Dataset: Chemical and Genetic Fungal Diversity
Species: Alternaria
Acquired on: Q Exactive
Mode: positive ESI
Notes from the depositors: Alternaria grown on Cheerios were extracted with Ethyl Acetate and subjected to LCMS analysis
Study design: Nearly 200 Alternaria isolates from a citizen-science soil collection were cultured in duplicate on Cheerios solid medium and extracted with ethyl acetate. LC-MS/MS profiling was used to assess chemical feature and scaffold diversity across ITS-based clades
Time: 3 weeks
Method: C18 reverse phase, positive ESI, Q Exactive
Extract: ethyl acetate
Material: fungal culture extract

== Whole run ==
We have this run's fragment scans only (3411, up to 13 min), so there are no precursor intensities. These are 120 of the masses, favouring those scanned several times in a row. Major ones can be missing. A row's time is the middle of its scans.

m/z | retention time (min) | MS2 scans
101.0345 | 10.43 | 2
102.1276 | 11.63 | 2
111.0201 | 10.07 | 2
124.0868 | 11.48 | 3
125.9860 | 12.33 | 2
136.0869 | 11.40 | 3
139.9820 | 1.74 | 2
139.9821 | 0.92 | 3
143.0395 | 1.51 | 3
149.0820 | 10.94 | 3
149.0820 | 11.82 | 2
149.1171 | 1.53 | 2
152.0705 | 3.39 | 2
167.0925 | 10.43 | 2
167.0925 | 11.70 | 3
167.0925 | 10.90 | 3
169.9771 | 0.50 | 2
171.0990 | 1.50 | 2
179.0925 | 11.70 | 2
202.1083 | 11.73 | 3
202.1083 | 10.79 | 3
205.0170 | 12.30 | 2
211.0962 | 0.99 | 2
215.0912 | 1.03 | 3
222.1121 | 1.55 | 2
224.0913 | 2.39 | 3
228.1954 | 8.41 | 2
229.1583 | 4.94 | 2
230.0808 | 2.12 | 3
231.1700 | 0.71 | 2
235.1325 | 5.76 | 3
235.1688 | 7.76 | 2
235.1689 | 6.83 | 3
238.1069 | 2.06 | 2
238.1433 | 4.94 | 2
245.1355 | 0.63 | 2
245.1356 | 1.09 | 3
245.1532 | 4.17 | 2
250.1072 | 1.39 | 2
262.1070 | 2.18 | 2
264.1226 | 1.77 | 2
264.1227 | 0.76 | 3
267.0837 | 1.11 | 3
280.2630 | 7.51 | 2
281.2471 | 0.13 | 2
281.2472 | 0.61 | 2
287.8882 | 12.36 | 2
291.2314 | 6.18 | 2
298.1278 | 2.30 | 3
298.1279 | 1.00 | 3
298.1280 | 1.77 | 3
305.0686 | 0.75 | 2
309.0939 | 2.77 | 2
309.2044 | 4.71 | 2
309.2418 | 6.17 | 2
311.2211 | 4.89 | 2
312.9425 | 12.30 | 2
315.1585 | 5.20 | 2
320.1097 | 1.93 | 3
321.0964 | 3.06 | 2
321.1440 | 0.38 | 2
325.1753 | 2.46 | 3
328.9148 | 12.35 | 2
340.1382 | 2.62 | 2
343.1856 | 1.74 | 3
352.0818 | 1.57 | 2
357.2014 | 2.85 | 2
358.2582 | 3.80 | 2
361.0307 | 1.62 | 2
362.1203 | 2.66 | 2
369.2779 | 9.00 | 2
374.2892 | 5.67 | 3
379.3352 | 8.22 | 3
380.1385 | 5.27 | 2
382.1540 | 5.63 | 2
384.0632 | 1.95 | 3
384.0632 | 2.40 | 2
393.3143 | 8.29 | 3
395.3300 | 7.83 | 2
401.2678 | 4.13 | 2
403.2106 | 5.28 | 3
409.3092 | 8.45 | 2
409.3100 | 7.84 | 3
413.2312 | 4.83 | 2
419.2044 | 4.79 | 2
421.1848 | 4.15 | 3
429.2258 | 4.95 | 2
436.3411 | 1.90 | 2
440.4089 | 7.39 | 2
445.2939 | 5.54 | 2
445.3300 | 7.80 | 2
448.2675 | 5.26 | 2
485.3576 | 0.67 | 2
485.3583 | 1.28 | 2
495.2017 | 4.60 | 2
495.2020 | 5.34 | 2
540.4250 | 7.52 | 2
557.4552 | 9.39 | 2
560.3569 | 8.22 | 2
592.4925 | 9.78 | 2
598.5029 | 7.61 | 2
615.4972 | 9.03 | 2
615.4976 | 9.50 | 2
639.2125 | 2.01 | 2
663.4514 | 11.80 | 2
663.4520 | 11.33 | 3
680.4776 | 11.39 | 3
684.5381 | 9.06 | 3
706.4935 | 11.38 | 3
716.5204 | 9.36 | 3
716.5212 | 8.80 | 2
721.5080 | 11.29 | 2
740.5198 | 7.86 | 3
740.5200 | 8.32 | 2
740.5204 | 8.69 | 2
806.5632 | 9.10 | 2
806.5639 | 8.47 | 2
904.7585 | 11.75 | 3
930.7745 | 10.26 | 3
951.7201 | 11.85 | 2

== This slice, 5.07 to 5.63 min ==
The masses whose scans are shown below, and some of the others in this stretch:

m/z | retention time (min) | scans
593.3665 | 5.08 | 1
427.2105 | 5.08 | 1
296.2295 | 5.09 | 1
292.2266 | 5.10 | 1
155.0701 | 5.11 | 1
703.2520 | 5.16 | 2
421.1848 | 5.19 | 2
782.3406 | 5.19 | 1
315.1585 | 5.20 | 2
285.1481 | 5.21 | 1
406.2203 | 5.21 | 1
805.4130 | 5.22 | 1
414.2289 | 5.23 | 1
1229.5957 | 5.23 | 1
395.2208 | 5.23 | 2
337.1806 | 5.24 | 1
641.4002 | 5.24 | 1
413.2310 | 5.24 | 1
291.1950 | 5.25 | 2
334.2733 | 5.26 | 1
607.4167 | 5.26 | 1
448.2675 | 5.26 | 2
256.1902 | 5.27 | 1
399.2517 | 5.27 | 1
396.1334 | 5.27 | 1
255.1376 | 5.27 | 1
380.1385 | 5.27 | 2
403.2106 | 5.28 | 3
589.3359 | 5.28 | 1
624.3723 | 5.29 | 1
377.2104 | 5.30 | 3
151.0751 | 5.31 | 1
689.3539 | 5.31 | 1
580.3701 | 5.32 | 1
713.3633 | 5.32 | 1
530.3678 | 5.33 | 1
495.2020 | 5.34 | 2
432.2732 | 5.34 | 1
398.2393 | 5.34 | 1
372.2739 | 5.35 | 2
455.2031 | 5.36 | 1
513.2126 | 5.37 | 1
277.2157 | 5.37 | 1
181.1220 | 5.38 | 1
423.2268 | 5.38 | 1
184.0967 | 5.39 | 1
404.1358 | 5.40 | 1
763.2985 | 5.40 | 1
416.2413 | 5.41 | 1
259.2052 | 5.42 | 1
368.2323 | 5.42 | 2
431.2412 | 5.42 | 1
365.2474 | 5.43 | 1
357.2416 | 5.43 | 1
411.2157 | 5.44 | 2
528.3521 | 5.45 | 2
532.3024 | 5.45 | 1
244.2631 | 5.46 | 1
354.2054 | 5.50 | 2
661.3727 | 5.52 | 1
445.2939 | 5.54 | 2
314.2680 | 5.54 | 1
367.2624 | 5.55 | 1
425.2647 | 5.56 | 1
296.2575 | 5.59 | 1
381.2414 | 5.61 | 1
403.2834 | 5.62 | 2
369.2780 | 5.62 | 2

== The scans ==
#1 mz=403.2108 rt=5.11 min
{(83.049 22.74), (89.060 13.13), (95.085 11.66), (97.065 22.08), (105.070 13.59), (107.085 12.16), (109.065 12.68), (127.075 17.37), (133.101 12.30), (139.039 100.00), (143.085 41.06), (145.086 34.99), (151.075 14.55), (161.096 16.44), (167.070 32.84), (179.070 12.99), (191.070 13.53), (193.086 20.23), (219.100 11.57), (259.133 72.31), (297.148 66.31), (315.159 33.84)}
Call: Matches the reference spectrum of Citreoviridin. Formula C23H30O6, ion [M+H]+, structure COc1cc(=O)oc(C=CC=CC=CC(C)=CC2(C)OC(C)C(C)(O)C2O)c1C. Could also be Citreoviridin 1b (COc1cc(C=CC=CC=CC(C)=CC2(C)OC(C)C(C)(O)C2O)oc(=O)c1C). Class: Organoheterocyclic compounds > Pyrans.
Fragment ions: 83.049 C5H7O+; 95.085 C7H11+; 97.065 C6H9O+; 105.070 C8H9+; 107.085 C8H11+; 109.065 C7H9O+; 127.075 C7H11O2+; 133.101 C10H13+; 139.039 C7H7O3+; 143.085 C11H11+; 145.086 C7H13O3+; 151.075 C9H11O2+; 161.096 C11H13O+; 167.070 C9H11O3+; 179.070 C10H11O3+; 191.070 C11H11O3+; 193.086 C11H13O3+; 259.133 C16H19O3+; 297.148 C19H21O3+; 315.159 C19H23O4+

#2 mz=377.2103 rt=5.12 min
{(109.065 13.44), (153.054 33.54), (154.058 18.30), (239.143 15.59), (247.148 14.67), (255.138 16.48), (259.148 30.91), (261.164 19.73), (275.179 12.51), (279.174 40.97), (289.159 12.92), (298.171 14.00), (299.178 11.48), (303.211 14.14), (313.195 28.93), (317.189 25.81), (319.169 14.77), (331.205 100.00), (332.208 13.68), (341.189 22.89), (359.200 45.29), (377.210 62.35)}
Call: Ion formula C25H29O3+; adduct and structure open. (p = 0.99).
Fragment ions: 109.065 C7H9O+; 153.054 C8H9O3+; 239.143 C17H19O+; 247.148 C19H19+; 255.138 C17H19O2+; 259.148 C20H19+; 261.164 C20H21+; 275.179 C21H23+; 279.174 C20H23O+; 289.159 C21H21O+; 298.171 C23H22+•; 303.211 C23H27+; 313.195 C24H25+; 317.189 C23H25O+; 319.169 C22H23O2+; 331.205 C24H27O+; 341.189 C25H25O+; 359.200 C25H27O2+; 377.210 precursor

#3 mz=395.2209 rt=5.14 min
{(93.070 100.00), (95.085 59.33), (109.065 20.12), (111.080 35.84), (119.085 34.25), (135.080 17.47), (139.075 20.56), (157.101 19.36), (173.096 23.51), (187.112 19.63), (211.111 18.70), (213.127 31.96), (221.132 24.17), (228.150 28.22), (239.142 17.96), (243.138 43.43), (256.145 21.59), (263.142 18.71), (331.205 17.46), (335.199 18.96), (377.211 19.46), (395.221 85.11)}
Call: Ion formula C25H31O4+; adduct and structure open. (p = 1.00).
Fragment ions: 93.070 C7H9+; 95.085 C7H11+; 109.065 C7H9O+; 111.080 C7H11O+; 119.085 C9H11+; 135.080 C9H11O+; 139.075 C8H11O2+; 157.101 C12H13+; 173.096 C12H13O+; 187.112 C13H15O+; 211.111 C15H15O+; 213.127 C15H17O+; 221.132 C17H17+; 228.150 C16H20O+•; 239.142 C17H19O+; 243.138 C16H19O2+; 256.145 C17H20O2+•; 263.142 C19H19O+; 331.205 C24H27O+; 335.199 C23H27O2+; 377.211 C25H29O3+; 395.221 precursor

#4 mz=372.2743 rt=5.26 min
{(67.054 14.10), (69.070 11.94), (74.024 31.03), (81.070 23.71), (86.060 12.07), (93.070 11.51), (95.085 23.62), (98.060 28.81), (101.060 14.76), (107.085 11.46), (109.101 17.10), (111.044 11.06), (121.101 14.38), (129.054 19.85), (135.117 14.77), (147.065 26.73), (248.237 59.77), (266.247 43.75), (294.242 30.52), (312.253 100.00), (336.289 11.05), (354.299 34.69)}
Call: Ion formula C20H38NO5+; adduct and structure open. (p = 0.99). Likely class: Carboxylic acids and derivatives.
Fragment ions: 67.054 C5H7+; 69.070 C5H9+; 74.024 C2H4NO2+; 81.070 C6H9+; 86.060 C4H8NO+; 93.070 C7H9+; 95.085 C7H11+; 98.060 C5H8NO+; 101.060 C5H9O2+; 107.085 C8H11+; 109.101 C8H13+; 111.044 C6H7O2+; 129.054 C6H9O3+; 135.117 C10H15+; 147.065 C6H11O4+; 248.237 C17H30N+; 266.247 C17H32NO+; 294.242 C18H32NO2+; 312.253 C18H34NO3+

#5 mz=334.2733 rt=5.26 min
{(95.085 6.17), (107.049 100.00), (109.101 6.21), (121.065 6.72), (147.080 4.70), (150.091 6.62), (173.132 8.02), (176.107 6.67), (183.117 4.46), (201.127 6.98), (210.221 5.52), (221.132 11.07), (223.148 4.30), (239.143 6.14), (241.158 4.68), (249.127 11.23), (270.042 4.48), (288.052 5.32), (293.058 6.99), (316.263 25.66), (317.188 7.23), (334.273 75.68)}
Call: Level 3: C21H35NO2 | [M+H]+ | 4-[(E)-3-Hydroxy-8,10-dimethyl-2-(methylamino)dodec-6-enyl]phenol or isomer | c1cc(CC(NC)C(O)CCC=CC(C)CC(C)CC)ccc1O The spectrum does not place double bonds or branches.
Fragment ions: 95.085 C7H11+; 107.049 C7H7O+; 109.101 C8H13+; 121.065 C8H9O+; 147.080 C10H11O+; 150.091 C9H12NO+; 176.107 C11H14NO+; 210.221 C14H28N+; 316.263 C21H34NO+; 334.273 precursor

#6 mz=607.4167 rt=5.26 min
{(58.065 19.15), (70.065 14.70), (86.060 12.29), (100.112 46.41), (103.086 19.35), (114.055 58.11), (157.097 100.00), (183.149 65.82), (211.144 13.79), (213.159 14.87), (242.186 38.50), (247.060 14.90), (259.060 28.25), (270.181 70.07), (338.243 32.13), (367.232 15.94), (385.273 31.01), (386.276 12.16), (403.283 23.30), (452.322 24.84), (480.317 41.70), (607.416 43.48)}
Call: C31H55N6O6+; most likely C31H54N6O6 as [M+H]+. No structure assigned. (p = 0.96).
Fragment ions: 58.065 C3H8N+; 70.065 C4H8N+; 86.060 C4H8NO+; 100.112 C6H14N+; 103.086 C4H11N2O+; 114.055 C5H8NO2+; 157.097 C7H13N2O2+; 183.149 C10H19N2O+; 211.144 C11H19N2O2+; 213.159 C11H21N2O2+; 242.186 C12H24N3O2+; 247.060 C13H11O5+; 259.060 C14H11O5+; 270.181 C13H24N3O3+; 338.243 C18H32N3O3+; 367.232 C18H31N4O4+; 385.273 C25H37O3+; 403.283 C25H39O4+; 452.322 C23H42N5O4+; 480.317 C24H42N5O5+; 607.416 precursor

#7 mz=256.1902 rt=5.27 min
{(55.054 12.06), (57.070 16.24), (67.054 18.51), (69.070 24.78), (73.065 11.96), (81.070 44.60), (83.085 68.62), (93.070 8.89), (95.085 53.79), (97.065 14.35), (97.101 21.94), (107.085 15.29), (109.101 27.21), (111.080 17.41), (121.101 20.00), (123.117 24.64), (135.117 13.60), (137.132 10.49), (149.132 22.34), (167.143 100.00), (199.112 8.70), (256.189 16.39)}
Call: Ion formula C14H26NO3+; adduct and structure open. (p = 1.00).
Fragment ions: 55.054 C4H7+; 57.070 C4H9+; 67.054 C5H7+; 69.070 C5H9+; 73.065 C4H9O+; 81.070 C6H9+; 83.085 C6H11+; 93.070 C7H9+; 95.085 C7H11+; 97.065 C6H9O+; 97.101 C7H13+; 107.085 C8H11+; 109.101 C8H13+; 111.080 C7H11O+; 123.117 C9H15+; 135.117 C10H15+; 137.132 C10H17+; 149.132 C11H17+; 167.143 C11H19O+; 256.189 precursor

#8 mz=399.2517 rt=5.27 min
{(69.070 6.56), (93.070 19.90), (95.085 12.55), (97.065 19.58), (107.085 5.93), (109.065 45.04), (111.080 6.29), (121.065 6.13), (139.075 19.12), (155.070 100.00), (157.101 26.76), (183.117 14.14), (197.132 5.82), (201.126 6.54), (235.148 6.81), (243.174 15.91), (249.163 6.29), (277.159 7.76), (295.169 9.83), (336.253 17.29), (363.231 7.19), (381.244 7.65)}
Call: Ion formula C25H35O4+; adduct and structure open. (p = 0.97).
Fragment ions: 69.070 C5H9+; 93.070 C7H9+; 95.085 C7H11+; 97.065 C6H9O+; 107.085 C8H11+; 109.065 C7H9O+; 111.080 C7H11O+; 121.065 C8H9O+; 139.075 C8H11O2+; 155.070 C8H11O3+; 157.101 C12H13+; 183.117 C14H15+; 197.132 C15H17+; 201.126 C14H17O+; 235.148 C18H19+; 243.174 C17H23O+; 249.163 C19H21+; 295.169 C20H23O2+; 363.231 C25H31O2+

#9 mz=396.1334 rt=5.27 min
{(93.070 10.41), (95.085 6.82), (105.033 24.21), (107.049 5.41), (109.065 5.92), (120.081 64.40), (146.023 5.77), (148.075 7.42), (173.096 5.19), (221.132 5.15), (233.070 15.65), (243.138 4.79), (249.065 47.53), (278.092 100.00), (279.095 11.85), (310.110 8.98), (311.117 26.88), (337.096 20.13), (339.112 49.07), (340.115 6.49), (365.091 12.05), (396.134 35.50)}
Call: [M+H]+ of C24H17N3O3. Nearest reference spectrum 6'-methyl-3-phenylspiro[oxirane-2,7'-quinazolino[3,2-a][1,4]benzodiazepine]-5',13'-dione, CN1C(=O)c2ccccc2-n2c(nc3ccccc3c2=O)C12OC2c1ccccc1; the fit is partial, so an isomer is as likely. Class: Pyrimidodiazepines.
Fragment ions: 105.033 C7H5O+; 107.049 C7H7O+; 120.081 C8H10N+; 148.075 C9H10NO+; 233.070 C15H9N2O+; 249.065 C15H9N2O2+; 278.092 C16H12N3O2+; 311.117 C21H15N2O+; 337.096 C22H13N2O2+; 339.112 C22H15N2O2+; 365.091 C23H13N2O3+; 396.134 precursor

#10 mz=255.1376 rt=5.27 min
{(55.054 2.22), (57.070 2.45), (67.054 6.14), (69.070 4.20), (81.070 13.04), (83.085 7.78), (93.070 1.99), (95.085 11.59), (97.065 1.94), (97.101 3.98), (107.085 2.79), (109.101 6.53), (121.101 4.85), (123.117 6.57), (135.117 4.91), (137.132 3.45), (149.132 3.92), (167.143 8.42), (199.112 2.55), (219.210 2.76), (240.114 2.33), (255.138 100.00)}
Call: Ion formula C17H19O2+; adduct and structure open. (p = 0.99).
Fragment ions: 55.054 C4H7+; 57.070 C4H9+; 67.054 C5H7+; 69.070 C5H9+; 81.070 C6H9+; 83.085 C6H11+; 93.070 C7H9+; 95.085 C7H11+; 97.065 C6H9O+; 97.101 C7H13+; 107.085 C8H11+; 109.101 C8H13+; 123.117 C9H15+; 135.117 C10H15+; 199.112 C14H15O+; 240.114 C16H16O2+•; 255.138 precursor

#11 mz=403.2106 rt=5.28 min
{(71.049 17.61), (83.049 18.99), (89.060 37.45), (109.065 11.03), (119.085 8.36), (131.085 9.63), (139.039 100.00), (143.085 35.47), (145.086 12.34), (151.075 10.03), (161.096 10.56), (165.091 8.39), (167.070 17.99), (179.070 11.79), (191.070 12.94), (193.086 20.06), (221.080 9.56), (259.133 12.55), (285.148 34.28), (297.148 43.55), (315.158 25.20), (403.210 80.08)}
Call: [M+H]+, C23H30O6, COc1cc(=O)oc(C=CC=CC=CC(C)=CC2(C)OC(C)C(C)(O)C2O)c1C, Citreoviridin [level 2] Could also be Citreoviridin 1b (COc1cc(C=CC=CC=CC(C)=CC2(C)OC(C)C(C)(O)C2O)oc(=O)c1C).
Fragment ions: 71.049 C4H7O+; 83.049 C5H7O+; 109.065 C7H9O+; 119.085 C9H11+; 131.085 C10H11+; 139.039 C7H7O3+; 143.085 C11H11+; 145.086 C7H13O3+; 151.075 C9H11O2+; 161.096 C11H13O+; 165.091 C10H13O2+; 167.070 C9H11O3+; 179.070 C10H11O3+; 191.070 C11H11O3+; 193.086 C11H13O3+; 221.080 C12H13O4+; 259.133 C16H19O3+; 285.148 C18H21O3+; 297.148 C19H21O3+; 315.158 C19H23O4+; 403.210 precursor

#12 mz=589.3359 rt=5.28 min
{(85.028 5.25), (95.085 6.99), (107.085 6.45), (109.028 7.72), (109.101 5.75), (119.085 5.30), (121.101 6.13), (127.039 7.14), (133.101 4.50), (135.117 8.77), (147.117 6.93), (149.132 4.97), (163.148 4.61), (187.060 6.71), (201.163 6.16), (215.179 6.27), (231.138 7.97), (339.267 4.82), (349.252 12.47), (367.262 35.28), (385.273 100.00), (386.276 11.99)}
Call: C33H49O9+; most likely C33H48O9 as [M+H]+. No structure assigned. (p = 0.91).
Fragment ions: 85.028 C4H5O2+; 95.085 C7H11+; 107.085 C8H11+; 109.028 C6H5O2+; 109.101 C8H13+; 119.085 C9H11+; 127.039 C6H7O3+; 133.101 C10H13+; 135.117 C10H15+; 147.117 C11H15+; 149.132 C11H17+; 163.148 C12H19+; 187.060 C8H11O5+; 201.163 C15H21+; 215.179 C16H23+; 231.138 C15H19O2+; 339.267 C24H35O+; 349.252 C25H33O+; 367.262 C25H35O2+; 385.273 C25H37O3+

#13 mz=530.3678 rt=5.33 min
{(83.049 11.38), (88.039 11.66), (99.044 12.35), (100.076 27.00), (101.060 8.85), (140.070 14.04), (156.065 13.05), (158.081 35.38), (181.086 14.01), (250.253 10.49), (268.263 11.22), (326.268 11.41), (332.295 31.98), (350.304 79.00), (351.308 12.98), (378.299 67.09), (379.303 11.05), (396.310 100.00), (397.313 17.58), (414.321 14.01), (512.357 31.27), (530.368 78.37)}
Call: C28H52NO8+; most likely C28H51NO8 as [M+H]+. No structure assigned. (p = 0.84). Likely class: Carboxylic acids and derivatives.
Fragment ions: 83.049 C5H7O+; 88.039 C3H6NO2+; 99.044 C5H7O2+; 100.076 C5H10NO+; 101.060 C5H9O2+; 140.070 C7H10NO2+; 156.065 C7H10NO3+; 158.081 C7H12NO3+; 181.086 C10H13O3+; 250.253 C17H32N+; 268.263 C17H34NO+; 326.268 C19H36NO3+; 332.295 C22H38NO+; 350.304 C22H40NO2+; 378.299 C23H40NO3+; 396.310 C23H42NO4+; 414.321 C23H44NO5+; 512.357 C28H50NO7+; 530.368 precursor

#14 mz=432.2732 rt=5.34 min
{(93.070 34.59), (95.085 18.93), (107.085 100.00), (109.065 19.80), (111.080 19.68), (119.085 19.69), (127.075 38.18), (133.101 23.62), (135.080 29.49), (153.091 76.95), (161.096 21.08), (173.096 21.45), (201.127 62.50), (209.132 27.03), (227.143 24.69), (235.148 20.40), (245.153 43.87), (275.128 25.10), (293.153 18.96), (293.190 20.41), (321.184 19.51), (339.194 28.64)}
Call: C25H38NO5+; most likely C25H34O5 as [M+NH4]+. No structure assigned. (p = 0.93).
Fragment ions: 93.070 C7H9+; 95.085 C7H11+; 107.085 C8H11+; 109.065 C7H9O+; 111.080 C7H11O+; 119.085 C9H11+; 127.075 C7H11O2+; 133.101 C10H13+; 135.080 C9H11O+; 153.091 C9H13O2+; 161.096 C11H13O+; 173.096 C12H13O+; 201.127 C14H17O+; 209.132 C16H17+; 227.143 C16H19O+; 235.148 C18H19+; 245.153 C16H21O2+; 321.184 C22H25O2+; 339.194 C22H27O3+

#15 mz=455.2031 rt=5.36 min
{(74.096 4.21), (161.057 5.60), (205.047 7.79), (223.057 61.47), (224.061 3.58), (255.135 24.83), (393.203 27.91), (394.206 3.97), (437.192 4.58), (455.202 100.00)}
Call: C24H32NaO7+; most likely C24H32O7 as [M+Na]+. No structure assigned. (p = 0.96).
Fragment ions: 161.057 C8H10NaO2+; 205.047 C9H10NaO4+; 223.057 C9H12NaO5+; 255.135 C15H20NaO2+; 393.203 C23H30NaO4+; 437.192 C24H30NaO6+; 455.202 precursor

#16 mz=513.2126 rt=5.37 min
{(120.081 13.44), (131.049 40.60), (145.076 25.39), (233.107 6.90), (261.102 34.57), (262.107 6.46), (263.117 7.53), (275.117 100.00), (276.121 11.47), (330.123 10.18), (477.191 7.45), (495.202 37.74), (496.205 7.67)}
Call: C29H29N4O5+; most likely C29H28N4O5 as [M+H]+. No structure assigned. (p = 0.99). Likely class: Carboxylic acids and derivatives.
Fragment ions: 120.081 C8H10N+; 131.049 C9H7O+; 145.076 C9H9N2+; 233.107 C16H13N2+; 261.102 C17H13N2O+; 263.117 C17H15N2O+; 275.117 C18H15N2O+; 330.123 C20H16N3O2+; 477.191 C29H25N4O3+; 495.202 C29H27N4O4+

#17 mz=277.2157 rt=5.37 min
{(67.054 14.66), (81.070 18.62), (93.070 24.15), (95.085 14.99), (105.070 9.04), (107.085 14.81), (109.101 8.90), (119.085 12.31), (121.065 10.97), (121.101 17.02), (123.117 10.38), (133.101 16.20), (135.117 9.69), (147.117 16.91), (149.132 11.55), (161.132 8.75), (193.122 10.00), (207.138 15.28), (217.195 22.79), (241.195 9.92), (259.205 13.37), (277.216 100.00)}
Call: Ion formula C18H29O2+; adduct and structure open. (p = 1.00). Likely class: Fatty Acyls.
Fragment ions: 67.054 C5H7+; 81.070 C6H9+; 93.070 C7H9+; 95.085 C7H11+; 105.070 C8H9+; 107.085 C8H11+; 109.101 C8H13+; 119.085 C9H11+; 121.065 C8H9O+; 123.117 C9H15+; 133.101 C10H13+; 135.117 C10H15+; 147.117 C11H15+; 149.132 C11H17+; 161.132 C12H17+; 193.122 C12H17O2+; 207.138 C13H19O2+; 217.195 C16H25+; 241.195 C18H25+; 259.205 C18H27O+; 277.216 precursor

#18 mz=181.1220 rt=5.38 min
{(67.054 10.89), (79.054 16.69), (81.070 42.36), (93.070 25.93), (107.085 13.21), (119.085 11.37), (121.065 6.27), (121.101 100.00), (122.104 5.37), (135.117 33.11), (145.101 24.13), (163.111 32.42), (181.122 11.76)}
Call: C11H17O2+; most likely C11H16O2 as [M+H]+. No structure assigned. (p = 0.88).
Fragment ions: 67.054 C5H7+; 79.054 C6H7+; 81.070 C6H9+; 93.070 C7H9+; 107.085 C8H11+; 119.085 C9H11+; 121.065 C8H9O+; 135.117 C10H15+; 145.101 C11H13+; 163.111 C11H15O+; 181.122 precursor

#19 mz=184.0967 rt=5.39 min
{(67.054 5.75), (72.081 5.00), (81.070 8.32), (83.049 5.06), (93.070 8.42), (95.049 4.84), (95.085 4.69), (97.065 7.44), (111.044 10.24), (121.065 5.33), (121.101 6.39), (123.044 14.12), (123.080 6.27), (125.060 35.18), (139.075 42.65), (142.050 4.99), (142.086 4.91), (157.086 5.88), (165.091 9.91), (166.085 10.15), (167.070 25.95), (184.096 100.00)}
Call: Ion formula C9H14NO3+; adduct and structure open. (p = 1.00).
Fragment ions: 67.054 C5H7+; 72.081 C4H10N+; 81.070 C6H9+; 83.049 C5H7O+; 93.070 C7H9+; 95.049 C6H7O+; 95.085 C7H11+; 97.065 C6H9O+; 111.044 C6H7O2+; 121.065 C8H9O+; 123.044 C7H7O2+; 123.080 C8H11O+; 125.060 C7H9O2+; 139.075 C8H11O2+; 142.050 C6H8NO3+; 142.086 C7H12NO2+; 157.086 C8H13O3+; 166.085 C9H12NO2+; 167.070 C9H11O3+; 184.096 precursor

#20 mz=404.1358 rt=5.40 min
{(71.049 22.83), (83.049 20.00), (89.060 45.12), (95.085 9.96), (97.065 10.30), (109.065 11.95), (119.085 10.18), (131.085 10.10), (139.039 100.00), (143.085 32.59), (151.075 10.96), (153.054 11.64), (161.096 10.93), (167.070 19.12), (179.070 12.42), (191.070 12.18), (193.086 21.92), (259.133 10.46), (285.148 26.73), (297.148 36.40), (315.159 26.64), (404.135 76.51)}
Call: [M+Na]+ of C24H19N3O2, probably Benzomalvin-A, CN1C(=O)c2ccccc2-n2c(nc3ccccc3c2=O)C1Cc1ccccc1. (p = 0.74). Likely class: Pyrimidodiazepines. This ion alone may not settle the call.
Fragment ions: 71.049 C4H7O+; 83.049 C5H7O+; 95.085 C7H11+; 97.065 C6H9O+; 109.065 C7H9O+; 119.085 C9H11+; 131.085 C10H11+; 139.039 C8H6NNa+•; 143.085 C11H11+; 151.075 C9H11O2+; 153.054 C9H8NNa+•; 161.096 C11H13O+; 167.070 C10H10NNa+•; 179.070 C11H10NNa+•; 191.070 C12H10NNa+•; 193.086 C12H12NNa+•; 404.135 precursor

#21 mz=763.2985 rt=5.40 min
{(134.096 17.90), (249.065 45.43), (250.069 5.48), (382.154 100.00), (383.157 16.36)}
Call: Appears at about the same time as scan 20, and together they fit one molecule, C24H19N3O2, as [M+Na]+ there and [2M+H]+ here. The ion is then C48H39N6O4+.
Fragment ions: 134.096 C9H12N+; 249.065 C15H9N2O2+; 382.154 C24H20N3O2+

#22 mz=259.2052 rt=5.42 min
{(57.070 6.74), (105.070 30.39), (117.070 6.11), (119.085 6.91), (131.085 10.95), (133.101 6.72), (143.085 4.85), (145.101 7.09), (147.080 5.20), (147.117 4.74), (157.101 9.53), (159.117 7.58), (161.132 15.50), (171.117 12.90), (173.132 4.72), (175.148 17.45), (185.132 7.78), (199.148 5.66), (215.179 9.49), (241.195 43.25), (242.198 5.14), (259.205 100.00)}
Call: Ion formula C18H27O+; adduct and structure open. (p = 1.00). Likely class: Fatty Acyls.
Fragment ions: 57.070 C4H9+; 105.070 C8H9+; 117.070 C9H9+; 119.085 C9H11+; 131.085 C10H11+; 133.101 C10H13+; 143.085 C11H11+; 145.101 C11H13+; 147.080 C10H11O+; 147.117 C11H15+; 157.101 C12H13+; 159.117 C12H15+; 161.132 C12H17+; 171.117 C13H15+; 173.132 C13H17+; 175.148 C13H19+; 185.132 C14H17+; 199.148 C15H19+; 215.179 C16H23+; 241.195 C18H25+; 259.205 precursor

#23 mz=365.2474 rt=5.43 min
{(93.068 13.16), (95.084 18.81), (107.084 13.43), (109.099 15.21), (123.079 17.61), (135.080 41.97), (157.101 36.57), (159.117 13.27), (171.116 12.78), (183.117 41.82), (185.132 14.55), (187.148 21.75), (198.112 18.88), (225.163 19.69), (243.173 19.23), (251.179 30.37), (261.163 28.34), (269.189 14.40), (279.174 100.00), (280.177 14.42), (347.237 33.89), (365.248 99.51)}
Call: Tentative composition C25H33O2+. This ion alone may not settle the call. (p = 0.82).
Fragment ions: 135.080 C9H11O+; 157.101 C12H13+; 159.117 C12H15+; 171.116 C13H15+; 183.117 C14H15+; 185.132 C14H17+; 187.148 C14H19+; 225.163 C17H21+; 243.173 C17H23O+; 251.179 C19H23+; 261.163 C20H21+; 269.189 C19H25O+; 279.174 C20H23O+; 347.237 C25H31O+; 365.248 precursor

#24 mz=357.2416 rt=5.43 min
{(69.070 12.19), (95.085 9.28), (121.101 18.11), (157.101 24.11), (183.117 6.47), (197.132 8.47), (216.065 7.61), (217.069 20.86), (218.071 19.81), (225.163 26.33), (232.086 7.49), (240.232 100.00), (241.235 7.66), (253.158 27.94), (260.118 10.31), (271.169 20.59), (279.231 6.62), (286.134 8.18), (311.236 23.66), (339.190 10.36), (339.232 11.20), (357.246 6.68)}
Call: Ion formula C23H33O3+; adduct and structure open. (p = 0.97).
Ranked candidates: Quinestradol, CC12CCC3c4ccc(OC5CCCC5)cc4CCC3C1CC(O)C2O as [M+H]+: 0.10; 16-Dehydropregnenolone acetate, CC(=O)OC1CCC2(C)C(=CCC3C2CCC2(C)C(C(C)=O)=CCC32)C1 as [M+H]+: 0.08; 21-acetoxypregnenolone, CC(=O)OCC(=O)C1CCC2C3CC=C4CC(O)CCC4(C)C3CCC12C as [M+H-H2O]+: 0.06; CC(=O)OC1CCCC2=CCC3C4CC=C(C(C)=O)C4(C)CCC3C21C as [M+H]+: 0.05; something else: 0.71
Fragment ions: 69.070 C5H9+; 95.085 C7H11+; 157.101 C12H13+; 183.117 C14H15+; 197.132 C15H17+; 225.163 C17H21+; 253.158 C18H21O+; 271.169 C18H23O2+; 311.236 C22H31O+; 339.232 C23H31O2+

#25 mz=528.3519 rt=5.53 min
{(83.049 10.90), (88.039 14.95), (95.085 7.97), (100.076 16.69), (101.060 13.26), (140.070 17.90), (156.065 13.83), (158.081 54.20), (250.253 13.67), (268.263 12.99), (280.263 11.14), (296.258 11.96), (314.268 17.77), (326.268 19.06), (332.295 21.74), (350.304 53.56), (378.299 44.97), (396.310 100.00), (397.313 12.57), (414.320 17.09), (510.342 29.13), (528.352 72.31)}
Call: Ion formula C28H50NO8+; adduct and structure open. (p = 0.98). Likely class: Carboxylic acids and derivatives.
Fragment ions: 83.049 C5H7O+; 88.039 C3H6NO2+; 95.085 C7H11+; 100.076 C5H10NO+; 101.060 C5H9O2+; 140.070 C7H10NO2+; 156.065 C7H10NO3+; 158.081 C7H12NO3+; 250.253 C17H32N+; 268.263 C17H34NO+; 280.263 C18H34NO+; 296.258 C18H34NO2+; 314.268 C18H36NO3+; 326.268 C19H36NO3+; 332.295 C22H38NO+; 350.304 C22H40NO2+; 378.299 C23H40NO3+; 396.310 C23H42NO4+; 414.320 C23H44NO5+; 510.342 C28H48NO7+; 528.352 precursor

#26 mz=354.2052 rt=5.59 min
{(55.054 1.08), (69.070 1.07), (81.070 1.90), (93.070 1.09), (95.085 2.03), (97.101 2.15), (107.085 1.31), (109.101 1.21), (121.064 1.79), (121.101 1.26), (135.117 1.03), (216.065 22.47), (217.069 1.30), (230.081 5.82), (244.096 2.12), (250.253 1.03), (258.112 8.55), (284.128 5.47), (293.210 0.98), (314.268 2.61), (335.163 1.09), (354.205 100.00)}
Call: Ion formula C22H28NO3+; adduct and structure open. (p = 0.98).
Fragment ions: 55.054 C4H7+; 69.070 C5H9+; 81.070 C6H9+; 93.070 C7H9+; 95.085 C7H11+; 97.101 C7H13+; 107.085 C8H11+; 109.101 C8H13+; 121.064 C8H9O+; 135.117 C10H15+; 216.065 C12H10NO3+; 230.081 C13H12NO3+; 244.096 C14H14NO3+; 258.112 C15H16NO3+; 284.128 C17H18NO3+; 354.205 precursor

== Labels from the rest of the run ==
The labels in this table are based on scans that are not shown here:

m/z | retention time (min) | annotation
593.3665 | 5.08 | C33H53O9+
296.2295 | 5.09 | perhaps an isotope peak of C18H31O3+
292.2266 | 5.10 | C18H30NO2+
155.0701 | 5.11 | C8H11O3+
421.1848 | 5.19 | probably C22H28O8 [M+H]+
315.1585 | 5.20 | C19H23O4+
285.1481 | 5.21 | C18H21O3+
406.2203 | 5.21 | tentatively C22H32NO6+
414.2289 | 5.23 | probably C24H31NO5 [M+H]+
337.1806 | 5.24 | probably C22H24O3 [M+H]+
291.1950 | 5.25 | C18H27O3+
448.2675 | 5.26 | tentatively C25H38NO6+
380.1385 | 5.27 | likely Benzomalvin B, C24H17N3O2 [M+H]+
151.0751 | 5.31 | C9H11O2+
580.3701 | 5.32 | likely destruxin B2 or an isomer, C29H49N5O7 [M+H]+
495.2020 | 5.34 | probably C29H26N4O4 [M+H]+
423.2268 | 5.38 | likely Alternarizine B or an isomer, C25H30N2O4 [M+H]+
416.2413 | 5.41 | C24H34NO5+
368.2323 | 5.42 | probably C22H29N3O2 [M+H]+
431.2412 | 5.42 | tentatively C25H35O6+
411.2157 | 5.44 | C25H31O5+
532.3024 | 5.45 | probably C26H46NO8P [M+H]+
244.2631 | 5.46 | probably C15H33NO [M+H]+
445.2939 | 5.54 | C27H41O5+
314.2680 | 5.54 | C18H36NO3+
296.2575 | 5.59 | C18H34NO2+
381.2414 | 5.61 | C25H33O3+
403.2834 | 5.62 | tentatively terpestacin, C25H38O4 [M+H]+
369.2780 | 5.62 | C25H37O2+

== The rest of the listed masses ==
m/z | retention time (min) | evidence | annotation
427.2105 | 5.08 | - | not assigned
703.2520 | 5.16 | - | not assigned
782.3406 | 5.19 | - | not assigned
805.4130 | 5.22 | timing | probably [2M+H]+ of the molecule that gives 403.2106 (putatively Citreoviridin or an isomer)
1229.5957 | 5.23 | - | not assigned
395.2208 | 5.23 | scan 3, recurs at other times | C25H31O4+ (perhaps background, or a peak's tail)
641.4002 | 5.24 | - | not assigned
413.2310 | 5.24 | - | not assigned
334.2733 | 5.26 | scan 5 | tentatively 4-[(E)-3-Hydroxy-8,10-dimethyl-2-(methylamino)dodec-6-enyl]phenol or an isomer, C21H35NO2 [M+H]+
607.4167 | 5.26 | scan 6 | probably C31H54N6O6 [M+H]+
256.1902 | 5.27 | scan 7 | C14H26NO3+
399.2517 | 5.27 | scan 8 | C25H35O4+
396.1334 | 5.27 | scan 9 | tentatively 6'-methyl-3-phenylspiro[oxirane-2,7'-quinazolino[3,2-a][1,4]benzodiazepine]-5',13'-dione or an isomer, C24H17N3O3 [M+H]+
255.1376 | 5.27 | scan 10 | C17H19O2+
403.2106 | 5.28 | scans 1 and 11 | putatively Citreoviridin or an isomer, C23H30O6 [M+H]+
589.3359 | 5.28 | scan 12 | probably C33H48O9 [M+H]+
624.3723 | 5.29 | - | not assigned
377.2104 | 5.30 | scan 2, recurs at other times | C25H29O3+ (perhaps background, or a peak's tail)
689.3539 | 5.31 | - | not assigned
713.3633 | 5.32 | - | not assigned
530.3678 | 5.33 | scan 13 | probably C28H51NO8 [M+H]+
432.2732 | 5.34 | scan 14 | probably C25H34O5 [M+NH4]+
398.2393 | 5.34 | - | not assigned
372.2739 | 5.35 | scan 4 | C20H38NO5+
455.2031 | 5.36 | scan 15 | probably C24H32O7 [M+Na]+
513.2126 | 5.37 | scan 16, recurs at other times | probably C29H28N4O5 [M+H]+ (perhaps background, or a peak's tail)
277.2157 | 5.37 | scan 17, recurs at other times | C18H29O2+ (perhaps background, or a peak's tail)
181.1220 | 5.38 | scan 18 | probably C11H16O2 [M+H]+
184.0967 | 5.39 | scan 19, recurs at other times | C9H14NO3+ (perhaps background, or a peak's tail)
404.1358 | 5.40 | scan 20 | likely Benzomalvin-A, C24H19N3O2 [M+Na]+
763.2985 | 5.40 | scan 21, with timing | probably [2M+H]+ of the molecule that gives 404.1358 (likely Benzomalvin-A)
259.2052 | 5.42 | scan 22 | C18H27O+
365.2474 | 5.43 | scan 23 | tentatively C25H33O2+
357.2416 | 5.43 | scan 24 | C23H33O3+
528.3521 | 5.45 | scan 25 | C28H50NO8+
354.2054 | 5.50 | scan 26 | C22H28NO3+
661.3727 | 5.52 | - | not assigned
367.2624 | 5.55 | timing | probably [M+H-2H2O]+ of the molecule that gives 403.2834 (tentatively terpestacin)
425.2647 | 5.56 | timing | probably [M+Na]+ of the molecule that gives 403.2834 (tentatively terpestacin)

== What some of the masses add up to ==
- At 5.28 min, 2 masses probably come from one molecule, putatively Citreoviridin or an isomer (C23H30O6): 403.2106 [M+H]+ and 805.4130 [2M+H]+.
- At 5.40 min, 2 masses probably come from one molecule, likely Benzomalvin-A (C24H19N3O2): 404.1358 [M+Na]+ and 763.2985 [2M+H]+.
- At 5.62 min, 3 masses probably come from one molecule, tentatively terpestacin (C25H38O4): 403.2834 [M+H]+, 425.2647 [M+Na]+ and 367.2624 [M+H-2H2O]+.